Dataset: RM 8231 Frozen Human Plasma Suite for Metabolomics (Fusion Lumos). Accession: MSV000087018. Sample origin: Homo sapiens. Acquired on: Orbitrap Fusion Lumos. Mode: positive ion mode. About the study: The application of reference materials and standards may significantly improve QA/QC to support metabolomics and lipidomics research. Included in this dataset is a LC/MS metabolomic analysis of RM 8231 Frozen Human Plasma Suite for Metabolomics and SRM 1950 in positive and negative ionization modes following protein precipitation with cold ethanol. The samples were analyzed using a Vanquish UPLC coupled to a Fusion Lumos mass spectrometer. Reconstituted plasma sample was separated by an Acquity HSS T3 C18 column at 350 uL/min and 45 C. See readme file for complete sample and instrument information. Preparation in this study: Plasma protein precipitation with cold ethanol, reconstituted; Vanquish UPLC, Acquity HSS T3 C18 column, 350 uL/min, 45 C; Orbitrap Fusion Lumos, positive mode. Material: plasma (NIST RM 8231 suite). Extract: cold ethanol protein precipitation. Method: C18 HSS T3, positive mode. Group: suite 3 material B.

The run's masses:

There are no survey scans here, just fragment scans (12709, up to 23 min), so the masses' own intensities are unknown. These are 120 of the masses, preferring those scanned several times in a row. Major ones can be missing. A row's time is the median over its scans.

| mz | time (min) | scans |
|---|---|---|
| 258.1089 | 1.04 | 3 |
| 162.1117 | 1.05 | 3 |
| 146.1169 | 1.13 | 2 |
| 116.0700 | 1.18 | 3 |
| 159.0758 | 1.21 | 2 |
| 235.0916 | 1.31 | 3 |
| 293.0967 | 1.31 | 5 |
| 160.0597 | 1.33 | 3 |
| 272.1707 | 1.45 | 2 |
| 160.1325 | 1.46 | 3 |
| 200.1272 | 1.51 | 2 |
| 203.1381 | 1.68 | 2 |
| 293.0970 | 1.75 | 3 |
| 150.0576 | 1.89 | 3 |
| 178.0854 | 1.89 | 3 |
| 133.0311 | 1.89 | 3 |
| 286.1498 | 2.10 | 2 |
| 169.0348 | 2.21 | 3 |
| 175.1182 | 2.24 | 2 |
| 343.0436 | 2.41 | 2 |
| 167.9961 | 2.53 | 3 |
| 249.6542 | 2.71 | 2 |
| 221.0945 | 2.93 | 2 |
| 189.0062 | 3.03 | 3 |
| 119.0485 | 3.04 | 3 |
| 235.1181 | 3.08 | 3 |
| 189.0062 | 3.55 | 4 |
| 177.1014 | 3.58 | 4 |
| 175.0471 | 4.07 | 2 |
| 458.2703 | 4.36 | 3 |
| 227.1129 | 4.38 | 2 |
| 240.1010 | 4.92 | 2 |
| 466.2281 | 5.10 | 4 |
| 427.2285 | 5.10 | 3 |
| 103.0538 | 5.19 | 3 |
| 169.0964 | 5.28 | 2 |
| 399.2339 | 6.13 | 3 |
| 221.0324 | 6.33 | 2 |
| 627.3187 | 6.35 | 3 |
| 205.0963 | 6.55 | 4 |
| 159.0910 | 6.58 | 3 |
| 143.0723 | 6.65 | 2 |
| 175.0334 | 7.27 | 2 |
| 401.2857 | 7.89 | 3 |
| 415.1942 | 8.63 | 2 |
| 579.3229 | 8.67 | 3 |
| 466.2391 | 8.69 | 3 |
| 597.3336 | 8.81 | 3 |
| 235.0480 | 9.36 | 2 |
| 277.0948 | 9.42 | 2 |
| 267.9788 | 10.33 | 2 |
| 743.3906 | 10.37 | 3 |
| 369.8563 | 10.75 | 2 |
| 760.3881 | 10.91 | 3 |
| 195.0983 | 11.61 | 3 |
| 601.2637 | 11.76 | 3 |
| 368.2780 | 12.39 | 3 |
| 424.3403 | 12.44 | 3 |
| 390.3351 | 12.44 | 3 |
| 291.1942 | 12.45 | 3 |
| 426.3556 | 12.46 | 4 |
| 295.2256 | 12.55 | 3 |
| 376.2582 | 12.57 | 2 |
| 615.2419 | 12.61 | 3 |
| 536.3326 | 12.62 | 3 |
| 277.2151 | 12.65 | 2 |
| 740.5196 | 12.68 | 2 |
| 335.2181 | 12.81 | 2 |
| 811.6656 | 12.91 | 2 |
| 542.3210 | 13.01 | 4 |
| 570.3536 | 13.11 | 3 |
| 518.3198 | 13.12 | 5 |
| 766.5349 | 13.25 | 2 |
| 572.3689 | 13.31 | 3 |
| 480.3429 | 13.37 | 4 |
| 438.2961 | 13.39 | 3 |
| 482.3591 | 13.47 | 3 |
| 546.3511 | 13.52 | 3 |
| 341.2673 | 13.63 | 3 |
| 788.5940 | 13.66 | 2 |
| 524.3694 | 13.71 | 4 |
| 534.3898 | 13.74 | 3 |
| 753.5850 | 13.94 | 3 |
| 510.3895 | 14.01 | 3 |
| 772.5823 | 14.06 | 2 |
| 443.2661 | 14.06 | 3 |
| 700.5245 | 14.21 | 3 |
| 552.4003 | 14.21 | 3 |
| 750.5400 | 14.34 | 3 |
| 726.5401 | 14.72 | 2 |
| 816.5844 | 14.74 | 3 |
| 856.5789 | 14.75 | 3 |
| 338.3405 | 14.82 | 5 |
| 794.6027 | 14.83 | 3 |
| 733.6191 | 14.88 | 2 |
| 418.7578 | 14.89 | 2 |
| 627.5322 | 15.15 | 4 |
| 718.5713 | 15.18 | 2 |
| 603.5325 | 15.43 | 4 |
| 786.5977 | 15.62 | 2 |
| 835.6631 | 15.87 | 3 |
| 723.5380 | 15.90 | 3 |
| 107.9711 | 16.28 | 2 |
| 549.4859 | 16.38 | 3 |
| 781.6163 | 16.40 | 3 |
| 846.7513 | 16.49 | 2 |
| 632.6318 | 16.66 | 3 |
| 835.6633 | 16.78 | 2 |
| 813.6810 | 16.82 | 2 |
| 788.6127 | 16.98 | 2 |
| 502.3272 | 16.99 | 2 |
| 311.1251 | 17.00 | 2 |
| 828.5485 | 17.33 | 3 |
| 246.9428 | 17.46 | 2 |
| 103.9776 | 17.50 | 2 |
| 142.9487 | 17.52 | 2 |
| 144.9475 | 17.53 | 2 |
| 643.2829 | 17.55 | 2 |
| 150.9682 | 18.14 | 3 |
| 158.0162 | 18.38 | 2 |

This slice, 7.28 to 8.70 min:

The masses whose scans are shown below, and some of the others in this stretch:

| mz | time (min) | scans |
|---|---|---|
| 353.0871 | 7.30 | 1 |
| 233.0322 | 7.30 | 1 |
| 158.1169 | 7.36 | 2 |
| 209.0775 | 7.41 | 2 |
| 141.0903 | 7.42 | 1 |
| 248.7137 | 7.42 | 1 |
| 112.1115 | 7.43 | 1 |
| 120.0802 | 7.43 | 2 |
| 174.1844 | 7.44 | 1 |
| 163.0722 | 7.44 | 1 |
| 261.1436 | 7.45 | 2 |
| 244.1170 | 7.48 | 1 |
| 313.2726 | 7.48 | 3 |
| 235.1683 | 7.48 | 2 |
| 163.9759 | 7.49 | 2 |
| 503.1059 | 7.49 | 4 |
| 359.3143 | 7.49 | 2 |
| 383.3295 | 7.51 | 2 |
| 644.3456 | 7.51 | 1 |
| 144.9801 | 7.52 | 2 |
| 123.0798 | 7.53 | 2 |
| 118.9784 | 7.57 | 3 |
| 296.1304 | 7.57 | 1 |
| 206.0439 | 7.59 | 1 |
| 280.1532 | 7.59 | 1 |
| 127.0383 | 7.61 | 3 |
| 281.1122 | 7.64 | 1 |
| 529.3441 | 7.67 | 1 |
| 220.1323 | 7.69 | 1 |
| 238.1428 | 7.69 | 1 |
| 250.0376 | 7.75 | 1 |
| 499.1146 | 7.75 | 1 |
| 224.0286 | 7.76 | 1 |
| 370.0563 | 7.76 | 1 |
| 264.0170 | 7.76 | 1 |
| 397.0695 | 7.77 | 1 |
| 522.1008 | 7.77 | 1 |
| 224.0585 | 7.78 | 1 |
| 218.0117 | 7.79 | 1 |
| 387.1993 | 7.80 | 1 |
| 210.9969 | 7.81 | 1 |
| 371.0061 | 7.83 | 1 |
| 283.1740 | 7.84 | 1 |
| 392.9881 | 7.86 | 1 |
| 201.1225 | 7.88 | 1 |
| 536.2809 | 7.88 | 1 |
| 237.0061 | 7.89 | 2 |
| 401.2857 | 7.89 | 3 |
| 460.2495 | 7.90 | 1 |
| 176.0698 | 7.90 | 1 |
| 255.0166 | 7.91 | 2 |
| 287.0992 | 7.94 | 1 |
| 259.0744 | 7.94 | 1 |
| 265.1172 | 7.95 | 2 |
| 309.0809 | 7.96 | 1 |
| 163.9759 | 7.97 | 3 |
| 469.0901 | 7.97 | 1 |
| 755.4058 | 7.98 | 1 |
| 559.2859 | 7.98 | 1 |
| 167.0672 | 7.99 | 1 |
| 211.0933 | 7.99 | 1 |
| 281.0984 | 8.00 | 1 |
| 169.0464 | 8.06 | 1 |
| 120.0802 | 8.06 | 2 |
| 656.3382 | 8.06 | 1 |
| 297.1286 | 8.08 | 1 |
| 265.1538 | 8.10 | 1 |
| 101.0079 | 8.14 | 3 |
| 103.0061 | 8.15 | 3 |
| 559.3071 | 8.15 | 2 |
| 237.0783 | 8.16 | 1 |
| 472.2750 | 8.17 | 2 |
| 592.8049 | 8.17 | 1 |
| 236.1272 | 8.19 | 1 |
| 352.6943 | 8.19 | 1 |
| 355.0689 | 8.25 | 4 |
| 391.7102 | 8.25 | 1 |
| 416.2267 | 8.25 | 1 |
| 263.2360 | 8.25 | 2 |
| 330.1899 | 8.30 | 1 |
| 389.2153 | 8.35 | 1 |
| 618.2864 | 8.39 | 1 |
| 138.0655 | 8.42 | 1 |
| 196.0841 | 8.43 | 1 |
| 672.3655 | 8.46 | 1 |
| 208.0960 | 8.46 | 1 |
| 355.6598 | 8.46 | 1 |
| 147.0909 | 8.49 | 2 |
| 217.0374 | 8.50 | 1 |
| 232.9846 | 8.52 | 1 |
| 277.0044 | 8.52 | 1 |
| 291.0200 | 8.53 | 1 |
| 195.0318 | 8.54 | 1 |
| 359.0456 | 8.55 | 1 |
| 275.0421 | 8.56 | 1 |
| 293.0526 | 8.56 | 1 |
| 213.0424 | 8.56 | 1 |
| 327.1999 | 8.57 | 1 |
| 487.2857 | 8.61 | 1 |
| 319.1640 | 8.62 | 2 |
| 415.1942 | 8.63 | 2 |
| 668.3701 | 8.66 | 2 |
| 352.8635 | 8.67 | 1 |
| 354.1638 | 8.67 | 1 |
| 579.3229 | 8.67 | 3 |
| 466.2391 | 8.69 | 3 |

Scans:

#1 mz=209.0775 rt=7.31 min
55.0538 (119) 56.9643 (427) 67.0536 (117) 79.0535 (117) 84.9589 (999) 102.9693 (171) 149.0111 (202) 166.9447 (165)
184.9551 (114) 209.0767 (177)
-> Composition C9H14NaO4+; not identified further. This ion alone may not settle the call. Some main peaks are unassigned, so the spectrum may be mixed.

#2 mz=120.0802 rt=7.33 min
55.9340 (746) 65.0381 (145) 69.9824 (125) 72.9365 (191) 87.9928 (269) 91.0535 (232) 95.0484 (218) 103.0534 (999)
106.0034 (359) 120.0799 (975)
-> Composition C8H10N+; not identified further.

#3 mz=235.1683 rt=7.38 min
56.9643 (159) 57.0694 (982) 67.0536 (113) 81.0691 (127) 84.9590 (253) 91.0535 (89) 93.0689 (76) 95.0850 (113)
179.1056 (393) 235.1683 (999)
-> Tentatively 3,5-Ditert-butyl-4-hydroxybenzaldehyde, CC(C)(C)c1cc(C=O)cc(C(C)(C)C)c1O or a related isomer (C15H22O2, [M+H]+).
Structure candidates for C15H22O2 [M+H]+, most likely first: 3,5-Ditert-butyl-4-hydroxybenzaldehyde, CC(C)(C)c1cc(C=O)cc(C(C)(C)C)c1O: 36%; 3,5-Di-tert-butylsalicylaldehyde, CC(C)(C)c1cc(C=O)c(O)c(C(C)(C)C)c1: 12%; none of these: 52%
Assigned peaks: 235.1683 C15H23O2+ (precursor); 179.1056 C11H15O2+ (loss of C4H8); 95.0850 C7H11+; 93.0689 C7H9+; 91.0535 C7H7+; 81.0691 C6H9+; 67.0536 C5H7+; 57.0694 C4H9+

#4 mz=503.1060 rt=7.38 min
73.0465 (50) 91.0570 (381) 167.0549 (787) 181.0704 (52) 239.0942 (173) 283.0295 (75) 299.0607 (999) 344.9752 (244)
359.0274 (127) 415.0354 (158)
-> Likely siloxane background ion.

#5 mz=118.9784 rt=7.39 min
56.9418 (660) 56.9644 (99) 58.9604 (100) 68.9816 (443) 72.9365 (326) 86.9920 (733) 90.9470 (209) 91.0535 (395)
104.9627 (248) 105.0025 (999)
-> Probably not a sample metabolite as such: iron adduct ion, FeC2H7O2+.

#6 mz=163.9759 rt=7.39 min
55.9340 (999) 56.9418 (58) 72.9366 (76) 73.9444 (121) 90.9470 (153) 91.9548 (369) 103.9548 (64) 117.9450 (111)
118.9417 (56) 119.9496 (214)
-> Likely inorganic or metal-containing ion.

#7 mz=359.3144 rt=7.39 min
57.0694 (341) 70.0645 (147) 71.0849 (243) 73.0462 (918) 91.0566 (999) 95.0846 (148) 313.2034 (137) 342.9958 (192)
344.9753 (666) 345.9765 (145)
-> Low-mass fragments fit 95.0846 C7H11+, 71.0849 C5H11+, 70.0645 C4H8N+, 57.0694 C4H9+. No formula scored well. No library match.

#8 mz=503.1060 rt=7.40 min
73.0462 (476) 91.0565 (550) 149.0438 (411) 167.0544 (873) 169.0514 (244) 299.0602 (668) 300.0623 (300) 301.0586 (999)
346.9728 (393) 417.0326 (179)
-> Likely siloxane background ion.

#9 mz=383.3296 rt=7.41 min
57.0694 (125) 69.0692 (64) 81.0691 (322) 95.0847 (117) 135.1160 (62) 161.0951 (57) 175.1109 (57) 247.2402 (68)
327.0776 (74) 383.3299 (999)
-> Tentatively 3,5-cholestadien-7-one, CC(C)CCCC(C)C1CCC2C3C(=O)C=C4C=CCCC4(C)C3CCC12C or a related isomer (C27H42O, [M+H]+). Class: Steroids and steroid derivatives.
Structure candidates for C27H42O [M+H]+, most likely first: 3,5-cholestadien-7-one, CC(C)CCCC(C)C1CCC2C3C(=O)C=C4C=CCCC4(C)C3CCC12C: 41%; CC(C)CCCC(C)C1CCC2C3=CC=C4CC(=O)CCC4(C)C3CCC21C: 20%; CC(C)CCCC(C)C1CCC2C3=CC(=O)C4CC=CCC4(C)C3CCC21C: 6%; none of these: 33%
Assigned peaks: 383.3299 C27H43O+ (precursor); 247.2402 C18H31+; 175.1109 C12H15O+; 161.0951 C11H13O+; 135.1160 C10H15+; 95.0847 C7H11+; 81.0691 C6H9+; 69.0692 C5H9+; 57.0694 C4H9+

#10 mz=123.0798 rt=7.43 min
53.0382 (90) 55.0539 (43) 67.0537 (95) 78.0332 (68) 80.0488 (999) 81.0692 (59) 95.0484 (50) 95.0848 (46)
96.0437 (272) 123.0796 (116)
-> Ion formula probably C8H11O+. This ion alone may not settle the call. Some main peaks are unassigned, so the spectrum may be mixed.

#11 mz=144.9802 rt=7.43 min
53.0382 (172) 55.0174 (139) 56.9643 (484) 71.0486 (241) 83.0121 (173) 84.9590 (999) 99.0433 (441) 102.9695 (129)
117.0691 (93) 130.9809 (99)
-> Losses from the precursor: C2H2O to 102.9695, C2H4O2 to 84.9590. Low-mass fragments fit 83.0121 C4H3O2+. No formula scored well. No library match.

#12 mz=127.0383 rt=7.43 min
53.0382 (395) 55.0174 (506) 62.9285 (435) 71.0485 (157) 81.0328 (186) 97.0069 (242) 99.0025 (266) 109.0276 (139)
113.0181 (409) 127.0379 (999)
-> Ion formula probably C6H7O3+.

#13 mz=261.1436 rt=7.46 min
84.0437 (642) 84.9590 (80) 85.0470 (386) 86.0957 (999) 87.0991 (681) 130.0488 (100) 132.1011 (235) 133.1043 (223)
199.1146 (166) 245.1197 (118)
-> [M+H]+ of C11H20N2O5; probably gamma-Glutamylleucine, CC(C)CC(NC(=O)CCC(N)C(=O)O)C(=O)O or a near isomer. Class: Carboxylic acids and derivatives.
Structure candidates for C11H20N2O5 [M+H]+, most likely first: gamma-Glutamylleucine, CC(C)CC(NC(=O)CCC(N)C(=O)O)C(=O)O: 31%; Glu-Leu, CC(C)CC(NC(=O)C(N)CCC(=O)O)C(=O)O: 4%; gamma-Glu-Ile, CCC(C)C(NC(=O)CCC(N)C(=O)O)C(=O)O: 4%; none of these: 61%
Assigned peaks: 132.1011 C6H14NO2+; 130.0488 C5H8NO3+; 86.0957 C5H12N+; 84.0437 C4H6NO+

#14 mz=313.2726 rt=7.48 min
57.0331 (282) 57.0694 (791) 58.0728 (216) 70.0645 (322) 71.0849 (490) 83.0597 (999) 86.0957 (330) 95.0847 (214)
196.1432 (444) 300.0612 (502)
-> Low-mass fragments fit 95.0847 C7H11+, 86.0957 C5H12N+, 83.0597 C4H7N2+, 71.0849 C5H11+, 70.0645 C4H8N+, 57.0694 C4H9+, 57.0331 C3H5O+. Often a marker: 86.0957 (leucine or isoleucine immonium), 70.0645 (proline immonium); isomers are possible. No formula scored well. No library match.

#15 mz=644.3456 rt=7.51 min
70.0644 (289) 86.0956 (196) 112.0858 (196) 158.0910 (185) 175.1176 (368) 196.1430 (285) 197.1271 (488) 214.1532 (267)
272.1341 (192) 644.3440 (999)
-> Low-mass fragments fit 158.0910 C6H12N3O2+, 112.0858 C5H10N3+, 86.0956 C5H12N+, 70.0644 C4H8N+. Often a marker: 70.0644 (proline immonium); isomers are possible. Candidate ion formulas, none certain: C29H50N5O11+ 0.15; C33H50N5O6S+ 0.12. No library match.

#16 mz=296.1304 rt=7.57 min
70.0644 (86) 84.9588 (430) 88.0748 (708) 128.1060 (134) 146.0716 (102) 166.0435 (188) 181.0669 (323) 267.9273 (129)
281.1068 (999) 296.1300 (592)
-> Ion C15H22NO3S+, likely [M+H]+ of C15H21NO3S; structure open. Class: Benzene and substituted derivatives.
Structure candidates for C15H21NO3S [M+H]+, most likely first: CS(=O)c1ccc(C(=O)C(C)(C)N2CCOCC2)cc1 (in silico): 17%; none of these: 83%
Assigned peaks: 296.1300 C15H22NO3S+ (precursor); 281.1068 C14H19NO3S+•; 181.0669 C10H13OS+; 166.0435 C9H10OS+•; 146.0716 C10H10O+•; 128.1060 C7H14NO+; 88.0748 C4H10NO+; 70.0644 C4H8N+

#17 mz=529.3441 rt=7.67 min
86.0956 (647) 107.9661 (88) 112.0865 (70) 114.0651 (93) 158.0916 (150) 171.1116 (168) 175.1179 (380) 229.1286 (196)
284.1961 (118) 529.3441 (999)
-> Ion C23H45N8O6+, likely [M+H]+ of C23H44N8O6; structure open. Class: Polypeptides.
Assigned peaks: 529.3441 C23H45N8O6+ (precursor); 229.1286 C9H17N4O3+; 175.1179 C6H15N4O2+; 171.1116 C8H15N2O2+; 158.0916 C6H12N3O2+; 114.0651 C4H8N3O+; 112.0865 C5H10N3+; 86.0956 C5H12N+

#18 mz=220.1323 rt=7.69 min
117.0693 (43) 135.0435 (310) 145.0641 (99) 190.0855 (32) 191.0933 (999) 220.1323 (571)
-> Composition C13H18NO2+; not identified further. Class: Benzodioxoles.
Assigned peaks: 220.1323 C13H18NO2+ (precursor); 191.0933 C11H13NO2+•; 145.0641 C10H9O+ (loss of C3H9NO); 135.0435 C8H7O2+ (loss of C5H11N); 117.0693 C9H9+

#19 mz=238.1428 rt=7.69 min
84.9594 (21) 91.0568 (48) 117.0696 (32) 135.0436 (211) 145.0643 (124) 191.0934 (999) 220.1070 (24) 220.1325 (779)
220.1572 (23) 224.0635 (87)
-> Ion C13H20NO3+, likely [M+H]+ of C13H19NO3; structure open. Class: Benzodioxoles.
Structure candidates for C13H19NO3 [M+H]+, most likely first: 1-(1,3-benzodioxol-5-yl)-2-(ethylamino)butan-1-ol, CCNC(CC)C(O)c1ccc2c(c1)OCO2 (in silico): 17%; none of these: 83%
Assigned peaks: 220.1325 C13H18NO2+ (loss of H2O); 191.0934 C11H13NO2+•; 145.0643 C10H9O+; 135.0436 C8H7O2+

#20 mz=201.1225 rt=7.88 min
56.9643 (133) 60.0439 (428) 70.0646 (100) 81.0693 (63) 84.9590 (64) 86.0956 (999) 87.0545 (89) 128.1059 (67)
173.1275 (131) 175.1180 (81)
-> Composition C9H17N2O3+; not identified further.
Assigned peaks: 173.1275 C8H17N2O2+ (loss of CO); 128.1059 C7H14NO+ (loss of C2H3NO2); 87.0545 C3H7N2O+; 86.0956 C5H12N+; 81.0693 C6H9+; 70.0646 C4H8N+; 60.0439 C2H6NO+

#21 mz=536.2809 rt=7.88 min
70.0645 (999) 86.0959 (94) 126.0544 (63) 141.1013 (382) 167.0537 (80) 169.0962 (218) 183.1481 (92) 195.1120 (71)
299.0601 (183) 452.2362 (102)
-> Low-mass fragments fit 169.0962 C8H13N2O2+, 141.1013 C7H13N2O+, 126.0544 C6H8NO2+, 86.0959 C5H12N+, 70.0645 C4H8N+. Often a marker: 70.0645 (proline immonium); isomers are possible. No formula scored well. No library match.

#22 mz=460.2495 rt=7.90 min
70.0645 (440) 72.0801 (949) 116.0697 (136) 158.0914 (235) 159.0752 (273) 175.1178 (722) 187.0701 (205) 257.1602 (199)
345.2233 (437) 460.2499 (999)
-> Ion C18H34N7O7+, likely [M+H]+ of C18H33N7O7; structure open. Class: Polypeptides.
Structure candidates for C18H33N7O7 [M+H]+, most likely first: CC(NC(=O)C(N)CC(=O)O)C(=O)NC(C(=O)NC(CCCNC(=N)N)C(=O)O)C(C)C (in silico): 18%; none of these: 82%
Assigned peaks: 460.2499 C18H34N7O7+ (precursor); 187.0701 C7H11N2O4+; 175.1178 C6H15N4O2+; 159.0752 C6H11N2O3+; 158.0914 C6H12N3O2+; 116.0697 C5H10NO2+; 72.0801 C4H10N+; 70.0645 C4H8N+

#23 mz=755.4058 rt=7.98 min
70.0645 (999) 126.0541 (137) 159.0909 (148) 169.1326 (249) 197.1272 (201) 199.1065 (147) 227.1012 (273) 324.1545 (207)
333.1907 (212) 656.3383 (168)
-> Ion C37H55N8O9+, likely [M+H]+ of C37H54N8O9; structure open. Class: Polypeptides.
Assigned peaks: 324.1545 C16H18N7O+; 227.1012 C10H15N2O4+; 199.1065 C9H15N2O3+; 197.1272 C10H17N2O2+; 169.1326 C9H17N2O+; 159.0909 C10H11N2+; 126.0541 C6H8NO2+; 70.0645 C4H8N+

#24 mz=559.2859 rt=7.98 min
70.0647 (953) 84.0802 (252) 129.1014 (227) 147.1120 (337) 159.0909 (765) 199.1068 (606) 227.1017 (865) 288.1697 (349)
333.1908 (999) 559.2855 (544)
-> Ion C27H39N6O7+, likely [M+H]+ of C27H38N6O7; structure open. Class: Polypeptides.
Structure candidates for C27H38N6O7 [M+H]+, most likely first: NCCCCC(NC(=O)C(Cc1c[nH]c2ccccc12)NC(=O)C(CCC(=O)O)NC(=O)C1CCCN1)C(=O)O (in silico): 15%; none of these: 85%
Assigned peaks: 559.2855 C27H39N6O7+ (precursor); 333.1908 C19H27NO4+•; 288.1697 C18H24O3+•; 199.1068 C9H15N2O3+; 159.0909 C10H11N2+; 147.1120 C6H15N2O2+; 129.1014 C6H13N2O+; 84.0802 C5H10N+; 70.0647 C4H8N+

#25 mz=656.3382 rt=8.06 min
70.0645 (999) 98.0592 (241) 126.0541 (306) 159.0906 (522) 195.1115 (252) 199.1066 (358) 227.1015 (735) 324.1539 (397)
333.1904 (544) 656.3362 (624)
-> Ion C32H46N7O8+, likely [M+H]+ of C32H45N7O8; structure open. Class: Polypeptides.
Structure candidates for C32H45N7O8 [M+H]+, most likely first: NCCCCC(NC(=O)C(Cc1c[nH]c2ccccc12)NC(=O)C(CCC(=O)O)NC(=O)C1CCCN1C(=O)C1CCCN1)C(=O)O (in silico): 18%; none of these: 82%
Assigned peaks: 656.3362 C32H46N7O8+ (precursor); 333.1904 C17H25N4O3+; 199.1066 C9H15N2O3+; 195.1115 C10H15N2O2+; 159.0906 C10H11N2+; 126.0541 C6H8NO2+; 98.0592 C5H8NO+; 70.0645 C4H8N+

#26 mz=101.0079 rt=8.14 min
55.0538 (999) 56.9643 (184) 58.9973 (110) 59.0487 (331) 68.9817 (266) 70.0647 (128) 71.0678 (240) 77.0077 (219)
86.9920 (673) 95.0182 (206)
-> Probably not a sample metabolite as such: magnesium adduct ion, MgC2H5O3+. This scan alone may not settle the call.

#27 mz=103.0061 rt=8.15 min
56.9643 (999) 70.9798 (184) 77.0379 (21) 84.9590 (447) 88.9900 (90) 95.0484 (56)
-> Likely inorganic or metal-containing ion.

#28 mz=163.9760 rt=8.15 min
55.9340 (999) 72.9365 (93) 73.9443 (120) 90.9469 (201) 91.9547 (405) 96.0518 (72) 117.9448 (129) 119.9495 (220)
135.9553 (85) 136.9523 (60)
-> Likely inorganic or metal-containing ion.

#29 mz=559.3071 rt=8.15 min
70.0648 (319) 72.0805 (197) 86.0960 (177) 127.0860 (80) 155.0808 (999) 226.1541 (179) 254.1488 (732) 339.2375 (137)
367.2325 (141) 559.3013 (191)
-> Ion C24H43N6O9+, likely [M+H]+ of C24H42N6O9; structure open. Class: Polypeptides.
Structure candidates for C24H42N6O9 [M+H]+, most likely first: CC(C)CC(NC(=O)C(NC(=O)CNC(=O)C1CCCN1)C(C)C)C(=O)NC(CO)C(=O)NC(CO)C(=O)O: 23%; CCC(C)C(NC(=O)C(NC(=O)CNC(=O)C1CCCN1)C(C)C)C(=O)NC(CO)C(=O)NC(CO)C(=O)O (in silico): 4%; none of these: 73%
Assigned peaks: 559.3013 C24H43N6O9+ (precursor); 367.2325 C20H33NO5+•; 254.1488 C12H20N3O3+; 226.1541 C11H20N3O2+; 155.0808 C7H11N2O2+; 127.0860 C6H11N2O+; 86.0960 C5H12N+; 72.0805 C4H10N+; 70.0648 C4H8N+

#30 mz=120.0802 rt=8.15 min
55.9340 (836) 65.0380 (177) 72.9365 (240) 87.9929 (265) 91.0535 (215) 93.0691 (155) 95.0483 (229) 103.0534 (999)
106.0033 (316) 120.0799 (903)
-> Composition C8H10N+; not identified further.

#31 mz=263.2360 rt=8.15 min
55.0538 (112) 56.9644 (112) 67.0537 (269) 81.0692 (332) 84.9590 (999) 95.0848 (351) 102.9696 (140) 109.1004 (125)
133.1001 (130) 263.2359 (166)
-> Composition C18H31O+; not identified further.
Assigned peaks: 263.2359 C18H31O+ (precursor); 133.1001 C10H13+; 109.1004 C8H13+; 95.0848 C7H11+; 81.0692 C6H9+; 67.0537 C5H7+; 55.0538 C4H7+

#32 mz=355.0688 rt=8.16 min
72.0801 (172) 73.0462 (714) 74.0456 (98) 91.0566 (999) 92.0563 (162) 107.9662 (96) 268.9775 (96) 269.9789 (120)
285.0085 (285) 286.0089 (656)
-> Likely metal adduct ion. This scan alone may not settle the call.

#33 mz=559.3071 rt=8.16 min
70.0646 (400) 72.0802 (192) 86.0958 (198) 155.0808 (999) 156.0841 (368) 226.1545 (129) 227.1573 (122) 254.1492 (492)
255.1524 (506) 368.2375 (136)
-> Ion C24H43N6O9+, likely [M+H]+ of C24H42N6O9; structure open. Class: Polypeptides. This scan alone may not settle the call.
Structure candidates for C24H42N6O9 [M+H]+, most likely first: CC(C)CC(NC(=O)C(NC(=O)CNC(=O)C1CCCN1)C(C)C)C(=O)NC(CO)C(=O)NC(CO)C(=O)O: 21%; CCC(C)C(NC(=O)C(NC(=O)CNC(=O)C1CCCN1)C(C)C)C(=O)NC(CO)C(=O)NC(CO)C(=O)O (in silico): 3%; none of these: 76%
Assigned peaks: 255.1524 C9H23N2O6+; 254.1492 C14H22O4+•; 155.0808 C7H11N2O2+; 86.0958 C5H12N+; 72.0802 C4H10N+; 70.0646 C4H8N+

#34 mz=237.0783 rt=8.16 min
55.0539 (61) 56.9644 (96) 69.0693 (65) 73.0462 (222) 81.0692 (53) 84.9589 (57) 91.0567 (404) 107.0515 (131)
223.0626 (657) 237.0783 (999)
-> Likely siloxane background ion.

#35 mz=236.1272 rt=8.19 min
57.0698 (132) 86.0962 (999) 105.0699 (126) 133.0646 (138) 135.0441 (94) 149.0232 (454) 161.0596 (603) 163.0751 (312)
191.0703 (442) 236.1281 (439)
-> Low-mass fragments fit 86.0962 C5H12N+, 57.0698 C4H9+. Often a marker: 86.0962 (leucine or isoleucine immonium); isomers are possible. No formula scored well. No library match.

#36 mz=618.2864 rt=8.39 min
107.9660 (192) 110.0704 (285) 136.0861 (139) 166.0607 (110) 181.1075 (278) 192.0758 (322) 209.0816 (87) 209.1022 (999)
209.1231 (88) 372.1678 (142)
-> Ion C28H40N7O9+, likely [M+H]+ of C28H39N7O9; structure open. Class: Polypeptides.
Assigned peaks: 209.1231 C6H17N4O4+; 209.1022 C9H13N4O2+; 192.0758 C9H10N3O2+; 181.1075 C8H13N4O+; 166.0607 C7H8N3O2+; 136.0861 C7H10N3+; 110.0704 C5H8N3+

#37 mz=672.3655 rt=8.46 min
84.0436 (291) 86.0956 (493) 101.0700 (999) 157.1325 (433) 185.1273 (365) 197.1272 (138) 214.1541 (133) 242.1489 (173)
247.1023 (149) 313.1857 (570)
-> Ion C28H50N9O10+, likely [M+H]+ of C28H49N9O10; structure open. Class: Carboxylic acids and derivatives.
Assigned peaks: 242.1489 C11H20N3O3+; 214.1541 C10H20N3O2+; 197.1272 C10H17N2O2+; 185.1273 C9H17N2O2+; 157.1325 C8H17N2O+; 101.0700 C4H9N2O+; 86.0956 C5H12N+; 84.0436 C4H6NO+

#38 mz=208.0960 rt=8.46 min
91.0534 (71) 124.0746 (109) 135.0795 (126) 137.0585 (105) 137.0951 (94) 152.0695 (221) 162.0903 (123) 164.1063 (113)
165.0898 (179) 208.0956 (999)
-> Composition C11H14NO3+; not identified further.
Assigned peaks: 208.0956 C11H14NO3+ (precursor); 165.0898 C10H13O2+ (loss of HNCO); 164.1063 C10H14NO+ (loss of CO2); 162.0903 C10H12NO+ (loss of CH2O2); 152.0695 C8H10NO2+ (loss of C3H4O); 137.0951 C9H13O+ (loss of C2HNO2); 137.0585 C8H9O2+ (loss of C3H5NO); 135.0795 C9H11O+ (loss of C2H3NO2); 124.0746 C7H10NO+ (loss of C4H4O2); 91.0534 C7H7+

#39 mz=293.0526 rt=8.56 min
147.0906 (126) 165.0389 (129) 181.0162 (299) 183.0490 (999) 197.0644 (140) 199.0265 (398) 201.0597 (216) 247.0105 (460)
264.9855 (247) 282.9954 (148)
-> Losses from the precursor: C2H6O to 247.0105. No formula scored well. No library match.

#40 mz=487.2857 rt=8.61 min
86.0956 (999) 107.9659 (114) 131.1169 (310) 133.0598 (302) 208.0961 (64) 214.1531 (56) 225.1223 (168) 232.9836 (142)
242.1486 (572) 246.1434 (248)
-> Ion C21H39N6O7+, likely [M+H]+ of C21H38N6O7; structure open. Class: Polypeptides.
Assigned peaks: 246.1434 C10H20N3O4+; 242.1486 C11H20N3O3+; 225.1223 C11H17N2O3+; 214.1531 C10H20N3O2+; 208.0961 C11H14NO3+; 133.0598 C4H9N2O3+; 131.1169 C6H15N2O+; 86.0956 C5H12N+

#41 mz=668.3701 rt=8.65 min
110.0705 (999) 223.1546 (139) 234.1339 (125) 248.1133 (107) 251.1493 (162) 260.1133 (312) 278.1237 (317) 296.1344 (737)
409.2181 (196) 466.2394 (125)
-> Ion C29H50N9O9+, likely [M+H]+ of C29H49N9O9; structure open. Class: Polypeptides.
Assigned peaks: 409.2181 C22H33O7+; 296.1344 C13H14N9+; 278.1237 C14H18N2O4+•; 260.1133 C14H16N2O3+•; 234.1339 C11H16N5O+; 110.0705 C5H8N3+

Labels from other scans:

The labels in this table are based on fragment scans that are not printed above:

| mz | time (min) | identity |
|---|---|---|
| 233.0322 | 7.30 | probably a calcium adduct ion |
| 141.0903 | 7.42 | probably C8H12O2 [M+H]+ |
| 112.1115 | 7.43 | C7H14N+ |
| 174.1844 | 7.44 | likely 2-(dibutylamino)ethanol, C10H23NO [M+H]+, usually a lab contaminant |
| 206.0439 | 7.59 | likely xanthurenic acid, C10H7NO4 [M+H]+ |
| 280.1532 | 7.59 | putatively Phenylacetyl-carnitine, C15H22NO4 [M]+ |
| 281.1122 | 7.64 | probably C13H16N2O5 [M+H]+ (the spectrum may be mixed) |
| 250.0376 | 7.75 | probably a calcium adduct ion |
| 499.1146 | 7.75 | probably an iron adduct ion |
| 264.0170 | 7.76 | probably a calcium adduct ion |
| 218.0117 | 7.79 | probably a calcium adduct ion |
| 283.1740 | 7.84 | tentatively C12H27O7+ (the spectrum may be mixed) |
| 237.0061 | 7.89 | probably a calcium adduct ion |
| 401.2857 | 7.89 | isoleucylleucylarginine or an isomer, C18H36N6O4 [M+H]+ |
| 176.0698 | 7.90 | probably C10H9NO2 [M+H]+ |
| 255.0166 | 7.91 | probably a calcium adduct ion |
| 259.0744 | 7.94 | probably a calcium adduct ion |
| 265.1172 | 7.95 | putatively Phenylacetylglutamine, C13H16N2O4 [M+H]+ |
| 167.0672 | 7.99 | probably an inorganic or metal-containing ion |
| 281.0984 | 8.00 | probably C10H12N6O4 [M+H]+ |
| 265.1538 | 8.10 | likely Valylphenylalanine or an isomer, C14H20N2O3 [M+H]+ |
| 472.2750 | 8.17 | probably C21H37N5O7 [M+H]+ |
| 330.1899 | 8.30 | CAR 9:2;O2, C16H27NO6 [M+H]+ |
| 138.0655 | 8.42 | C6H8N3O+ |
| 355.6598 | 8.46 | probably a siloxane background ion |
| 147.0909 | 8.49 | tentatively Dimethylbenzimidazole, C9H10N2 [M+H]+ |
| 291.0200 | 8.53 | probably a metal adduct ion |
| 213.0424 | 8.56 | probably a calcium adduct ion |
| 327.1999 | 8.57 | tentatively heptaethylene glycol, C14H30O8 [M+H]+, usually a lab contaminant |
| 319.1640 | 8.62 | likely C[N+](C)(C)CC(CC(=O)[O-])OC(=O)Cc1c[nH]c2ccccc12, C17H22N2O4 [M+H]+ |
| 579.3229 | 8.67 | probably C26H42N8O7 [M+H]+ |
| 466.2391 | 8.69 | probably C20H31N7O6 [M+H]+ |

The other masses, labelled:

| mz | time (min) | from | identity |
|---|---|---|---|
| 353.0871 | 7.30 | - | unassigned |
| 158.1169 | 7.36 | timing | probably [M+NH4]+ of the molecule that gives 141.0903 (C8H12O2) |
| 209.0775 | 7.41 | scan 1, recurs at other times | probably C9H14NaO4+ (the spectrum may be mixed) (perhaps background, or a peak's tail) |
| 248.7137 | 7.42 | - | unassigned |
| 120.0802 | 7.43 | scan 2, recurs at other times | probably C8H10N+ (perhaps background, or a peak's tail) |
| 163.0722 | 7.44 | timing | probably [M+Na]+ of the molecule that gives 141.0903 (C8H12O2) |
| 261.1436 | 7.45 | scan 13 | likely gamma-Glutamylleucine or an isomer, C11H20N2O5 [M+H]+ |
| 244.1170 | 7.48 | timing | probably [M+H-NH3]+ of the molecule that gives 261.1436 (likely gamma-Glutamylleucine or an isomer) |
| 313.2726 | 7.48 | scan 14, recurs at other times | unassigned (perhaps background, or a peak's tail) |
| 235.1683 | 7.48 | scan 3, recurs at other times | tentatively 3,5-Ditert-butyl-4-hydroxybenzaldehyde or an isomer, C15H22O2 [M+H]+, usually a lab contaminant (perhaps background, or a peak's tail) |
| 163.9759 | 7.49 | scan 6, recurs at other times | probably an inorganic or metal-containing ion (perhaps background, or a peak's tail) |
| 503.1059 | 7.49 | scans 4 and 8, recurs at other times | probably a siloxane background ion (perhaps background, or a peak's tail) |
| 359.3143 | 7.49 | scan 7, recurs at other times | unassigned (perhaps background, or a peak's tail) |
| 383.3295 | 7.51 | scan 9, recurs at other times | tentatively 3,5-cholestadien-7-one or an isomer, C27H42O [M+H]+ (perhaps background, or a peak's tail) |
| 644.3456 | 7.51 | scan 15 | unassigned |
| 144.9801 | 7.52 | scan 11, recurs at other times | unassigned (perhaps background, or a peak's tail) |
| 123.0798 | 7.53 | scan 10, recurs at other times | tentatively C8H11O+ (the spectrum may be mixed) (perhaps background, or a peak's tail) |
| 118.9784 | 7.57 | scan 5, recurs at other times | probably an iron adduct ion (perhaps background, or a peak's tail) |
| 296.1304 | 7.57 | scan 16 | probably C15H21NO3S [M+H]+ |
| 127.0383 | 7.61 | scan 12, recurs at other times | tentatively C6H7O3+ (perhaps background, or a peak's tail) |
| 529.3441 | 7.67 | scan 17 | probably C23H44N8O6 [M+H]+ |
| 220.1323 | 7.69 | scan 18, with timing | probably [M+H-H2O]+ of the molecule that gives 238.1428 (C13H19NO3) |
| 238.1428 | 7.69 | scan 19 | probably C13H19NO3 [M+H]+ |
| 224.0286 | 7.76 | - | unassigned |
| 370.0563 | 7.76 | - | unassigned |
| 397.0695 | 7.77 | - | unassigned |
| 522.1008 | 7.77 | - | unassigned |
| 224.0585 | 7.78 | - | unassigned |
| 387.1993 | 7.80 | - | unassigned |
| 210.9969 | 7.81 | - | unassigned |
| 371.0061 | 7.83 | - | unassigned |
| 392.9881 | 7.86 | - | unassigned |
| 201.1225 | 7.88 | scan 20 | C9H17N2O3+ |
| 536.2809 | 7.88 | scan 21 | unassigned |
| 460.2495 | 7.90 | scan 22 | probably C18H33N7O7 [M+H]+ |
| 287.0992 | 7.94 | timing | probably [M+Na]+ of the molecule that gives 265.1172 (putatively Phenylacetylglutamine) |
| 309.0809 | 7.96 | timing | probably [M+2Na-H]+ of the molecule that gives 265.1172 (putatively Phenylacetylglutamine) |
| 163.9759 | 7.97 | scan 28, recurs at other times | probably an inorganic or metal-containing ion (perhaps background, or a peak's tail) |
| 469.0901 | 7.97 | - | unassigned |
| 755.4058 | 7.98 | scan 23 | probably C37H54N8O9 [M+H]+ |
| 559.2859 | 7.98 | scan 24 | probably C27H38N6O7 [M+H]+ |
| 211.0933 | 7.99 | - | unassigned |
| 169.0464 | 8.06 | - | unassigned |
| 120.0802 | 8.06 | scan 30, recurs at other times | probably C8H10N+ (perhaps background, or a peak's tail) |
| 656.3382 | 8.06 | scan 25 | probably C32H45N7O8 [M+H]+ |
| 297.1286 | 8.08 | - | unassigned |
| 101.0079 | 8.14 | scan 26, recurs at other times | probably a magnesium adduct ion (perhaps background, or a peak's tail) |
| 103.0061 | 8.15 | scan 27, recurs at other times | probably an inorganic or metal-containing ion (perhaps background, or a peak's tail) |
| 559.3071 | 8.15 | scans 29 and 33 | probably C24H42N6O9 [M+H]+ |
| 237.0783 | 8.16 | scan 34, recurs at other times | probably a siloxane background ion (perhaps background, or a peak's tail) |
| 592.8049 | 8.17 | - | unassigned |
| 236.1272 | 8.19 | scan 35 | unassigned |
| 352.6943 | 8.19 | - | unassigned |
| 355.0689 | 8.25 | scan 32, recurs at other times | probably a metal adduct ion (perhaps background, or a peak's tail) |
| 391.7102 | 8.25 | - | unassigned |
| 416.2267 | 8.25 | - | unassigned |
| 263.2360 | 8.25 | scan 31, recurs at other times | C18H31O+ (perhaps background, or a peak's tail) |
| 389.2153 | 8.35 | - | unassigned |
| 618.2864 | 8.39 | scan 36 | probably C28H39N7O9 [M+H]+ |
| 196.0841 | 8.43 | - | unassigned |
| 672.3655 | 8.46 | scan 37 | probably C28H49N9O10 [M+H]+ |
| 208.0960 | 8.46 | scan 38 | C11H14NO3+ |
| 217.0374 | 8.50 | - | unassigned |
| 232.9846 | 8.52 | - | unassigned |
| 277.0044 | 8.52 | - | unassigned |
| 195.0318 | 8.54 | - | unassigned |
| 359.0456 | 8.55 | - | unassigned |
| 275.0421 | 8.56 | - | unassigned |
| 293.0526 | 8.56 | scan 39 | unassigned |
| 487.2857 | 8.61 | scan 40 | probably C21H38N6O7 [M+H]+ |
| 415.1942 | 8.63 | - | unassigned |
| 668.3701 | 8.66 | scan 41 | probably C29H49N9O9 [M+H]+ |
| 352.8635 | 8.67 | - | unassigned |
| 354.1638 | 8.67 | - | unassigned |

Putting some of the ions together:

- At 7.42 min, 3 masses probably come from one molecule, C8H12O2: 141.0903 [M+H]+, 163.0722 [M+Na]+ and 158.1169 [M+NH4]+.
- At 7.45 min, 2 masses probably come from one molecule, likely gamma-Glutamylleucine or an isomer (C11H20N2O5): 261.1436 [M+H]+ and 244.1170 [M+H-NH3]+.
- At 7.69 min, 2 masses probably come from one molecule, C13H19NO3: 238.1428 [M+H]+ and 220.1323 [M+H-H2O]+.
- At 7.95 min, 3 masses probably come from one molecule, putatively Phenylacetylglutamine (C13H16N2O4): 265.1172 [M+H]+, 287.0992 [M+Na]+ and 309.0809 [M+2Na-H]+.